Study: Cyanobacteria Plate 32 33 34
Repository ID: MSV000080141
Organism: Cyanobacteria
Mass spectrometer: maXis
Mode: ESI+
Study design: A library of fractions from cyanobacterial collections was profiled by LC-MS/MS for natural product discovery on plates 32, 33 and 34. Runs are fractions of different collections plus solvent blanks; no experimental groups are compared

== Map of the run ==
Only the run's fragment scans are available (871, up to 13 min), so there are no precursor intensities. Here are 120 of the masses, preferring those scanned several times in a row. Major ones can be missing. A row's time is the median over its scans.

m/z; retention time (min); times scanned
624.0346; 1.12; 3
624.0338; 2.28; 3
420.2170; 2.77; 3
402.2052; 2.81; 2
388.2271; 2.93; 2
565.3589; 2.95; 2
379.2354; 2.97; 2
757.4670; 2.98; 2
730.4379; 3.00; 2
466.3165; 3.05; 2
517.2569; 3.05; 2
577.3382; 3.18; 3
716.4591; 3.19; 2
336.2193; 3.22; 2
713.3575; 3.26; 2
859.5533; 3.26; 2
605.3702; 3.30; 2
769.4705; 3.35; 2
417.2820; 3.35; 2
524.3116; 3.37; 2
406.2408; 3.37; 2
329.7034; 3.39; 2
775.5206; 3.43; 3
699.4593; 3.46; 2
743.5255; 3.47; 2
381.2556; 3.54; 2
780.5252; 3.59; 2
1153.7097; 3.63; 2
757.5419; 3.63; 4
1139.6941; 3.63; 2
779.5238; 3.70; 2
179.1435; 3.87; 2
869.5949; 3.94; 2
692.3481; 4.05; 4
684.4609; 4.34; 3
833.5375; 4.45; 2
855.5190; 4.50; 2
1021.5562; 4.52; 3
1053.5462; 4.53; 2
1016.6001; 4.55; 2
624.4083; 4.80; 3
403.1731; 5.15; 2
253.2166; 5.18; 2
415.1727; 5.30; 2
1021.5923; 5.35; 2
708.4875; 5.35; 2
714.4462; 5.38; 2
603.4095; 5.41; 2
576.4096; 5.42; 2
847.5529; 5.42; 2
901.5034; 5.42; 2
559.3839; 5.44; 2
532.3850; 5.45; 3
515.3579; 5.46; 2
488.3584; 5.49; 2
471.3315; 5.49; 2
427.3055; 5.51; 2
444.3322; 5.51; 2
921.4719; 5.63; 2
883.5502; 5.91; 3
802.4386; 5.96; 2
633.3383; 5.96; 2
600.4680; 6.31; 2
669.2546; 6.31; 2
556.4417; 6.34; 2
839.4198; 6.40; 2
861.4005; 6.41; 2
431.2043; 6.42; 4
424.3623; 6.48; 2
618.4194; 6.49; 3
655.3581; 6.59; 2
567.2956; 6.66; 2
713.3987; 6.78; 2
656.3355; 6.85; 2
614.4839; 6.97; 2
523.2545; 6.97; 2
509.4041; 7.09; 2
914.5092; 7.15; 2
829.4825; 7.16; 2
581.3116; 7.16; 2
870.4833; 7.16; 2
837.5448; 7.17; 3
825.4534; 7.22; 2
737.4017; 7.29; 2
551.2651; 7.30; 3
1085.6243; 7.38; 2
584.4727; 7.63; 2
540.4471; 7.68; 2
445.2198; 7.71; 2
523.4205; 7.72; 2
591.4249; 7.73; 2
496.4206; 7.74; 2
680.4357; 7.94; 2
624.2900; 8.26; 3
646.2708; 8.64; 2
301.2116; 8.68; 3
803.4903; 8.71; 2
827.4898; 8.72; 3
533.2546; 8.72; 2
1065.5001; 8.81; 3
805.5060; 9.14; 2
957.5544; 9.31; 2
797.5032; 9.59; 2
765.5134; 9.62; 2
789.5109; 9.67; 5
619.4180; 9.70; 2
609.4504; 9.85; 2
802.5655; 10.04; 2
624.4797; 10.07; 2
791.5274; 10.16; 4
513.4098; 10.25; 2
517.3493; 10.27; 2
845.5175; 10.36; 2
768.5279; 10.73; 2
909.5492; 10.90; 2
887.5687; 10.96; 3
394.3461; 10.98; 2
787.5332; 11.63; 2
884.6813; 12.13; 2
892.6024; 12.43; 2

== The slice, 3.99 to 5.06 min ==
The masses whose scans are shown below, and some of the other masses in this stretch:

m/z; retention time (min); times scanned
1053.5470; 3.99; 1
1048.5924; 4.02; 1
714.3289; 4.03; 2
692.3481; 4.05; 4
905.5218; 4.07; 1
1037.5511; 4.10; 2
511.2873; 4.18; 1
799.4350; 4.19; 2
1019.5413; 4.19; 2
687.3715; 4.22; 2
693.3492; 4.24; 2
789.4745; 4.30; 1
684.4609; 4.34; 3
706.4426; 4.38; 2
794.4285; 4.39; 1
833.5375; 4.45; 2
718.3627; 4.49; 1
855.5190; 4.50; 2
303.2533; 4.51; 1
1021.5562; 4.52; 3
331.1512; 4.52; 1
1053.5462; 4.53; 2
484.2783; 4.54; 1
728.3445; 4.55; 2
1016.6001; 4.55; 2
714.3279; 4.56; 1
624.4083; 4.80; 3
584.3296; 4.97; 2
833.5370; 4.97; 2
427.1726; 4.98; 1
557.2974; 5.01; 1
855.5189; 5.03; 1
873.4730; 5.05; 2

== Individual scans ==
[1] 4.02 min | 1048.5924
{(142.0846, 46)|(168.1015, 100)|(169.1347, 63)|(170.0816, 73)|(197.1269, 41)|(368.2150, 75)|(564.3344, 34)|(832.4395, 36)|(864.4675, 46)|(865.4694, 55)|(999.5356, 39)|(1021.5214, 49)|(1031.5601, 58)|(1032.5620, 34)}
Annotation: Mass differences fit NH3 to 1031.5601. Fragments with one fitting formula: 170.0816 C8H12NO3+. Formula: undetermined. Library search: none.

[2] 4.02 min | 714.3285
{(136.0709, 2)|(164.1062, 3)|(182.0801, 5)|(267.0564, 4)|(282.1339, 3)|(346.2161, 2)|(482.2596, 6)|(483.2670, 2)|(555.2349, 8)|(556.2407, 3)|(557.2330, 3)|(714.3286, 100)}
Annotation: Likely formula C37H49N5O6S ([M+Na]+, ion C37H49N5NaO6S+). A better scan would help confirm this.
Fragment ions:
714.3286 C37H49N5NaO6S+ (precursor)
182.0801 C9H12NO3+
164.1062 C10H14NO+
136.0709 C3H10N3O3+

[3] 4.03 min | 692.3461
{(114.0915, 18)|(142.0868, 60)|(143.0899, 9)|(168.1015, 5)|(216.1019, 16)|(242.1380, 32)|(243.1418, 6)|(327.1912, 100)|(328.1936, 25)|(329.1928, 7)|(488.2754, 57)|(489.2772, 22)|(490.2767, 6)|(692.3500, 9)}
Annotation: Elutes with scan 2, and together they fit one molecule, C37H49N5O6S, as [M+Na]+ there and [M+H]+ here. The ion is then C37H50N5O6S+.
Fragment ions:
692.3500 C37H50N5O6S+ (precursor)
327.1912 C16H27N2O5+
242.1380 C12H20NO4+
216.1019 C13H14NO2+
168.1015 C9H14NO2+
142.0868 C7H12NO2+
114.0915 C6H12NO+

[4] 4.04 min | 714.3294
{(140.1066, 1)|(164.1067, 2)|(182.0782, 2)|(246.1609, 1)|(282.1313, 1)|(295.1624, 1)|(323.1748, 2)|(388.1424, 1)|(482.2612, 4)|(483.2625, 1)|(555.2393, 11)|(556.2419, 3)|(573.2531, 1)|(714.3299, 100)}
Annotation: Likely formula C37H49N5O6S ([M+Na]+, ion C37H49N5NaO6S+).
Fragment ions:
714.3299 C37H49N5NaO6S+ (precursor)
246.1609 C14H20N3O+
164.1067 C10H14NO+
140.1066 C8H14NO+

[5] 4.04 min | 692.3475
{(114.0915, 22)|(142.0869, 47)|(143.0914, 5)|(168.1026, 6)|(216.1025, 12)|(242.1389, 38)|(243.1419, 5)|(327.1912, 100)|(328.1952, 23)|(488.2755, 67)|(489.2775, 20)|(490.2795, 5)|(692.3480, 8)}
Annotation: Appears at about the same time as scan 2, and the two masses fit one molecule, C37H49N5O6S, as [M+Na]+ there and [M+H]+ here. So this ion is probably C37H50N5O6S+.
Fragment ions:
692.3480 C37H50N5O6S+ (precursor)
327.1912 C16H27N2O5+
216.1025 C13H14NO2+
168.1026 C9H14NO2+
142.0869 C7H12NO2+
114.0915 C6H12NO+

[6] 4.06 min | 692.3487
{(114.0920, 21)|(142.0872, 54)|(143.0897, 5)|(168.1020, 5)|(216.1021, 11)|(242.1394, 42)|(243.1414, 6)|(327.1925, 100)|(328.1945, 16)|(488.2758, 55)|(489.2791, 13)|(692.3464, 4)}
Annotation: Comes out with scan 2, and the two masses fit one molecule, C37H49N5O6S, as [M+Na]+ there and [M+H]+ here. So this ion is probably C37H50N5O6S+.
Fragment ions:
692.3464 C37H50N5O6S+ (precursor)
216.1021 C13H14NO2+
168.1020 C9H14NO2+
142.0872 C7H12NO2+
114.0920 C6H12NO+

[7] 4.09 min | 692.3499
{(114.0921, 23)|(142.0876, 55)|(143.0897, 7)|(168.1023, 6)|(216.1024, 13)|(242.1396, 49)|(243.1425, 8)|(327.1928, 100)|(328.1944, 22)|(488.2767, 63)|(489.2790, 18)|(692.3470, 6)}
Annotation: Elutes with scan 2, and together they fit one molecule, C37H49N5O6S, as [M+Na]+ there and [M+H]+ here. The ion is then C37H50N5O6S+.
Fragment ions:
692.3470 C37H50N5O6S+ (precursor)
216.1024 C13H14NO2+
168.1023 C9H14NO2+
114.0921 C6H12NO+

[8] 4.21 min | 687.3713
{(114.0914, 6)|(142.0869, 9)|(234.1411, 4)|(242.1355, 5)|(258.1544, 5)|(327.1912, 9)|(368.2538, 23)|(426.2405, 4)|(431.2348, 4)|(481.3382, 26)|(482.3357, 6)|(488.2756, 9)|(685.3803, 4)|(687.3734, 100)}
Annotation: Fragments with one fitting formula: 142.0869 C7H12NO2+. Formula: undetermined. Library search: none.

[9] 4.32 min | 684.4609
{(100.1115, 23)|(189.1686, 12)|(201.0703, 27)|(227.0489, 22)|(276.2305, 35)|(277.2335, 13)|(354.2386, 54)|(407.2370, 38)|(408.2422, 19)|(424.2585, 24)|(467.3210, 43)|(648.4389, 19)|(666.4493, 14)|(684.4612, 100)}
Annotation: Mass differences fit H2O to 666.4493, 2 H2O to 648.4389. Fragments with one fitting formula: 100.1115 C6H14N+. Formula: undetermined. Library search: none.

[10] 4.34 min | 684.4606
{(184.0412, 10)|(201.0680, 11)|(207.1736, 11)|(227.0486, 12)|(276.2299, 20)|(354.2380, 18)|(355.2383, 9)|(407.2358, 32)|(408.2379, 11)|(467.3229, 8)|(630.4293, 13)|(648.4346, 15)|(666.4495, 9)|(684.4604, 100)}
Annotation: Mass differences fit H2O to 666.4495, 3 H2O to 630.4293. Formula: undetermined. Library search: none.

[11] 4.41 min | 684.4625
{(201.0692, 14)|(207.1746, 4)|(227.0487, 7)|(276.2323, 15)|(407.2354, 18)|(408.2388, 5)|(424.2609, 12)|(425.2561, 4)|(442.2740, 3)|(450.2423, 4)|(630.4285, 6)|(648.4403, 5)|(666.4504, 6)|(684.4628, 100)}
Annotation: Mass differences fit H2O to 666.4504, 2 H2O to 648.4403, 3 H2O to 630.4285. Ranked ion formulas (unconfirmed): C37H67NO8P+, score 0.85. The first would be C37H66NO8P as [M+H]+. Under C37H67NO8P+: assigned ions: 666.4504 C37H65NO7P+, 648.4403 C37H63NO6P+, 630.4285 C37H61NO5P+, 442.2740 C23H41NO5P+, 424.2609 C23H39NO4P+, 407.2354 C23H36O4P+, 276.2323 C18H30NO+, 207.1746 C14H23O+, 201.0692 C16H9+. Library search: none.

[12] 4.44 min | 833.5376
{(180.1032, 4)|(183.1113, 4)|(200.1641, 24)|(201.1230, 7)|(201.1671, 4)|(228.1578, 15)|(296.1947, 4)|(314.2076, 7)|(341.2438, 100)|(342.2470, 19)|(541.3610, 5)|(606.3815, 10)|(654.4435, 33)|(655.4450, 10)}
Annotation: Likely formula C43H72N6O10 ([M+H]+, ion C43H73N6O10+). Likely class: Carboxylic acids and derivatives.
Fragment ions:
314.2076 C15H28N3O4+
201.1230 C9H17N2O3+
200.1641 C11H22NO2+

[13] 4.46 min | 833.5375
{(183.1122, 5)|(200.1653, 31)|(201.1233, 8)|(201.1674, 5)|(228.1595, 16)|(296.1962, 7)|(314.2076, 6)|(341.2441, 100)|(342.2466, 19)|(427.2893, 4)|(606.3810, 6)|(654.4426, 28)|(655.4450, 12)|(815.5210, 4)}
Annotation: Likely formula C43H72N6O10 ([M+H]+, ion C43H73N6O10+). Likely class: Carboxylic acids and derivatives.
Fragment ions:
654.4426 C33H60N5O8+ (C10H13NO2 lost)
314.2076 C15H28N3O4+
296.1962 C15H26N3O3+
228.1595 C12H22NO3+
201.1233 C9H17N2O3+
200.1653 C11H22NO2+
183.1122 C9H15N2O2+

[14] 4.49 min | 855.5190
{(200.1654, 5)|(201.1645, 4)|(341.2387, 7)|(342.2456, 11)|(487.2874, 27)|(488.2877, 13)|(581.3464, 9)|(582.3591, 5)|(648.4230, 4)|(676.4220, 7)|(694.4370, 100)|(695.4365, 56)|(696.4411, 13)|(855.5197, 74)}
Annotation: Comes out with scan 12, and together they fit one molecule, C43H72N6O10, as [M+H]+ there and [M+Na]+ here. So this ion is probably C43H72N6NaO10+.
Fragment ions:
855.5197 C43H72N6NaO10+ (precursor)
342.2456 C14H33N5NaO3+
201.1645 C15H21+
200.1654 C11H22NO2+

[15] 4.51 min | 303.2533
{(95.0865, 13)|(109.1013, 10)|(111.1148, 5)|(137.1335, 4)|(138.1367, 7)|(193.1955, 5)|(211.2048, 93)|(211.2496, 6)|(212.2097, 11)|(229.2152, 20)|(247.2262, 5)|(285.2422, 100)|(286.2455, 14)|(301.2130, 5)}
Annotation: C17H34O4, seen as [M+H]+: MG 14:0. Belongs to monoacylglycerol.
Fragment ions:
285.2422 C17H33O3+ (H2O lost)
247.2262 C14H31O3+ (C3H4O lost)
229.2152 C14H29O2+ (C3H6O2 lost)
211.2048 C14H27O+ (C3H8O3 lost)
193.1955 C14H25+
137.1335 C10H17+
109.1013 C8H13+
95.0865 C7H11+

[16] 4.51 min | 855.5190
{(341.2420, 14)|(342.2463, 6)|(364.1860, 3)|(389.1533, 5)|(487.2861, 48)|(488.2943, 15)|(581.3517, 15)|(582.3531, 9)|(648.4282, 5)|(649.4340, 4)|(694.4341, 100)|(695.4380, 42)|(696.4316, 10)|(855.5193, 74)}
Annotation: Elutes with scan 12, and together they fit one molecule, C43H72N6O10, as [M+H]+ there and [M+Na]+ here. That would make the ion C43H72N6NaO10+.

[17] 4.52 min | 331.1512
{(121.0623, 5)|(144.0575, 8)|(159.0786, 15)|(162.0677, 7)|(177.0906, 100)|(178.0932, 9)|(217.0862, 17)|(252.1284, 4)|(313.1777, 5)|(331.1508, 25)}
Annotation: Best ion formula, uncertain: C17H24NaO5+. This spectrum alone may not be enough to confirm it.
Fragment ions:
331.1508 C17H24NaO5+ (precursor)
217.0862 C13H13O3+
177.0906 C11H13O2+ (C6H11NaO3 lost)
159.0786 C9H12NaO+ (C8H12O4 lost)
121.0623 C6H10NaO+

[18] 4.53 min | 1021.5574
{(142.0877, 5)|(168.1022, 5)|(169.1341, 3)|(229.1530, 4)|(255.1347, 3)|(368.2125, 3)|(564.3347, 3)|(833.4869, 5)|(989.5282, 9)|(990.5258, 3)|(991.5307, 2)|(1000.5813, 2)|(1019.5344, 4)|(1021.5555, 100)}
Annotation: Mass differences fit CH4O to 989.5282. Fragments with one fitting formula: 169.1341 C9H17N2O+. Formula: undetermined. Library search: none.

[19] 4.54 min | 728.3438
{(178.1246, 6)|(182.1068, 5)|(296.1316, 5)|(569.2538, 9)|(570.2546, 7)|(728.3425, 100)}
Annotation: Best ion formula, uncertain: C41H47N5NaO6+.
Fragment ions:
728.3425 C41H47N5NaO6+ (precursor)
296.1316 C10H19N5NaO4+

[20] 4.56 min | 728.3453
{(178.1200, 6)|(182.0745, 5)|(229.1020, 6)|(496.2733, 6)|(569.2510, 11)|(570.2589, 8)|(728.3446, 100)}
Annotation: Best ion formula, uncertain: C41H47N5NaO6+. A better scan would help confirm this.
Fragment ions:
728.3446 C41H47N5NaO6+ (precursor)
229.1020 C18H13+
178.1200 C9H17NNaO+

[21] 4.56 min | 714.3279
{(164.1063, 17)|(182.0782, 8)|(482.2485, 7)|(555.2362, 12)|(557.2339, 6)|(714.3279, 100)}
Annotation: Best ion formula, uncertain: C37H49N5NaO6S+. A better scan would help confirm this.
Fragment ions:
714.3279 C37H49N5NaO6S+ (precursor)
164.1063 C10H14NO+

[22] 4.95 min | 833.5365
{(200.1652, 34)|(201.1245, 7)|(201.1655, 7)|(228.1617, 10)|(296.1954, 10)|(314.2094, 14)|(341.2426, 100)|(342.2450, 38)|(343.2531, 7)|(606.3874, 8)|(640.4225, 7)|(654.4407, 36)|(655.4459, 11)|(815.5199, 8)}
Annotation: Likely formula C43H72N6O10 ([M+H]+, ion C43H73N6O10+).
Fragment ions:
640.4225 C38H58NO7+ (C5H15N5O3 lost)
606.3874 C31H52N5O7+
201.1245 C9H17N2O3+
200.1652 C11H22NO2+

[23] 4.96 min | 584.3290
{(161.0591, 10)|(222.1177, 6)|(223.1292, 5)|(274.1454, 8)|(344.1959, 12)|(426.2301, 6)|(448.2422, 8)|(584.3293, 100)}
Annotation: Best ion formula, uncertain: C30H47N3NaO7+.
Fragment ions:
584.3293 C30H47N3NaO7+ (precursor)
426.2301 C25H32NO5+
274.1454 C16H20NO3+
161.0591 C10H9O2+

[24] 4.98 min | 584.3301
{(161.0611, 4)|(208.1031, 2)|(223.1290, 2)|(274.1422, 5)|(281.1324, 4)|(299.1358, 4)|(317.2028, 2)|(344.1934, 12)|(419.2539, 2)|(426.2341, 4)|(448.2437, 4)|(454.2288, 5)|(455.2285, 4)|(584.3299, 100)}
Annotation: Best ion formula, uncertain: C30H47N3NaO7+.
Fragment ions:
584.3299 C30H47N3NaO7+ (precursor)
454.2288 C23H33N3NaO5+ (C7H14O2 lost)
426.2341 C22H33N3NaO4+ (C8H14O3 lost)
344.1934 C17H27N3NaO3+
299.1358 C15H20N2NaO3+

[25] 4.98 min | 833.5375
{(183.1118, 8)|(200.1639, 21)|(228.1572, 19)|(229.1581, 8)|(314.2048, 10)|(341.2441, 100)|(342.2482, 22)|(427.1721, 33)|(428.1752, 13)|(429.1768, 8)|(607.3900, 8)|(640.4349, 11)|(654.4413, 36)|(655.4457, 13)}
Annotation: Likely formula C43H72N6O10 ([M+H]+, ion C43H73N6O10+). Likely class: Carboxylic acids and derivatives.
Fragment ions:
607.3900 C28H55N4O10+
314.2048 C10H28N5O6+
200.1639 C11H22NO2+
183.1118 C9H15N2O2+

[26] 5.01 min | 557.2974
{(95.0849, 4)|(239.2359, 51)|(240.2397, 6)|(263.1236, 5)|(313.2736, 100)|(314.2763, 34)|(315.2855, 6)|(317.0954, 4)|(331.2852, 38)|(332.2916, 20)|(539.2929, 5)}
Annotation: Likely formula C25H48O11S ([M+H]+, ion C25H49O11S+).
Fragment ions:
331.2852 C19H39O4+
313.2736 C19H37O3+
239.2359 C16H31O+
95.0849 C7H11+

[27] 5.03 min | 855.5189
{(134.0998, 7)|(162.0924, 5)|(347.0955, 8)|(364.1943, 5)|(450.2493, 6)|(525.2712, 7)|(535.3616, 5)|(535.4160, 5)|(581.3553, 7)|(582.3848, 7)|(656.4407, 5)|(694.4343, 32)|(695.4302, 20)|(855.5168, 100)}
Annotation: Elutes with scan 22, and the two masses fit one molecule, C43H72N6O10, as [M+H]+ there and [M+Na]+ here. That would make the ion C43H72N6NaO10+.
Fragment ions:
855.5168 C43H72N6NaO10+ (precursor)
162.0924 C10H12NO+

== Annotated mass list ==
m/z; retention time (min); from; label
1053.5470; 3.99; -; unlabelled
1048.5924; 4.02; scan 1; unlabelled
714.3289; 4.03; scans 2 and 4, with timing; probably [M+Na]+ of the molecule that gives 692.3481 (C37H49N5O6S)
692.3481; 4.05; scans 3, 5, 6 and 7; probably C37H49N5O6S [M+H]+
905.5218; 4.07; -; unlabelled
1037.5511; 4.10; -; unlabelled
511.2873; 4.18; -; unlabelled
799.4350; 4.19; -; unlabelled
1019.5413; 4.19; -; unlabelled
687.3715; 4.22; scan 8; unlabelled
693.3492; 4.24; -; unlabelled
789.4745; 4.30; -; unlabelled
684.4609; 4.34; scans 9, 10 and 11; unlabelled
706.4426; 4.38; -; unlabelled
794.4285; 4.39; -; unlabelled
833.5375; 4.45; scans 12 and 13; probably C43H72N6O10 [M+H]+
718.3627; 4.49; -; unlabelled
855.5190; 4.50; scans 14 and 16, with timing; probably [M+Na]+ of the molecule that gives 833.5375 (C43H72N6O10)
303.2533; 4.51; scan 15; putatively MG 14:0, C17H34O4 [M+H]+
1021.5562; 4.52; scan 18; unlabelled
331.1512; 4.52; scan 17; tentatively C17H24NaO5+
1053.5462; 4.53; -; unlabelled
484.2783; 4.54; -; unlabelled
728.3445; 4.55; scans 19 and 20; tentatively C41H47N5NaO6+
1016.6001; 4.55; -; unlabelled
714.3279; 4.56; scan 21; tentatively C37H49N5NaO6S+
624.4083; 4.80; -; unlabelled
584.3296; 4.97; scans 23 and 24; tentatively C30H47N3NaO7+
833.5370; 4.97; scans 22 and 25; probably C43H72N6O10 [M+H]+
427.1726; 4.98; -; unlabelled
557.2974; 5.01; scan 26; probably C25H48O11S [M+H]+
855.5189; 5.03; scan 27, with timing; probably [M+Na]+ of the molecule that gives 833.5370 (C43H72N6O10)
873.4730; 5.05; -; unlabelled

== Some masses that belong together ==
- At 4.05 min, 2 masses probably come from one molecule, C37H49N5O6S: 692.3481 [M+H]+ and 714.3289 [M+Na]+.
- At 4.45 min, 2 masses probably come from one molecule, C43H72N6O10: 833.5375 [M+H]+ and 855.5190 [M+Na]+.
- At 4.97 min, 2 masses probably come from one molecule, C43H72N6O10: 833.5370 [M+H]+ and 855.5189 [M+Na]+.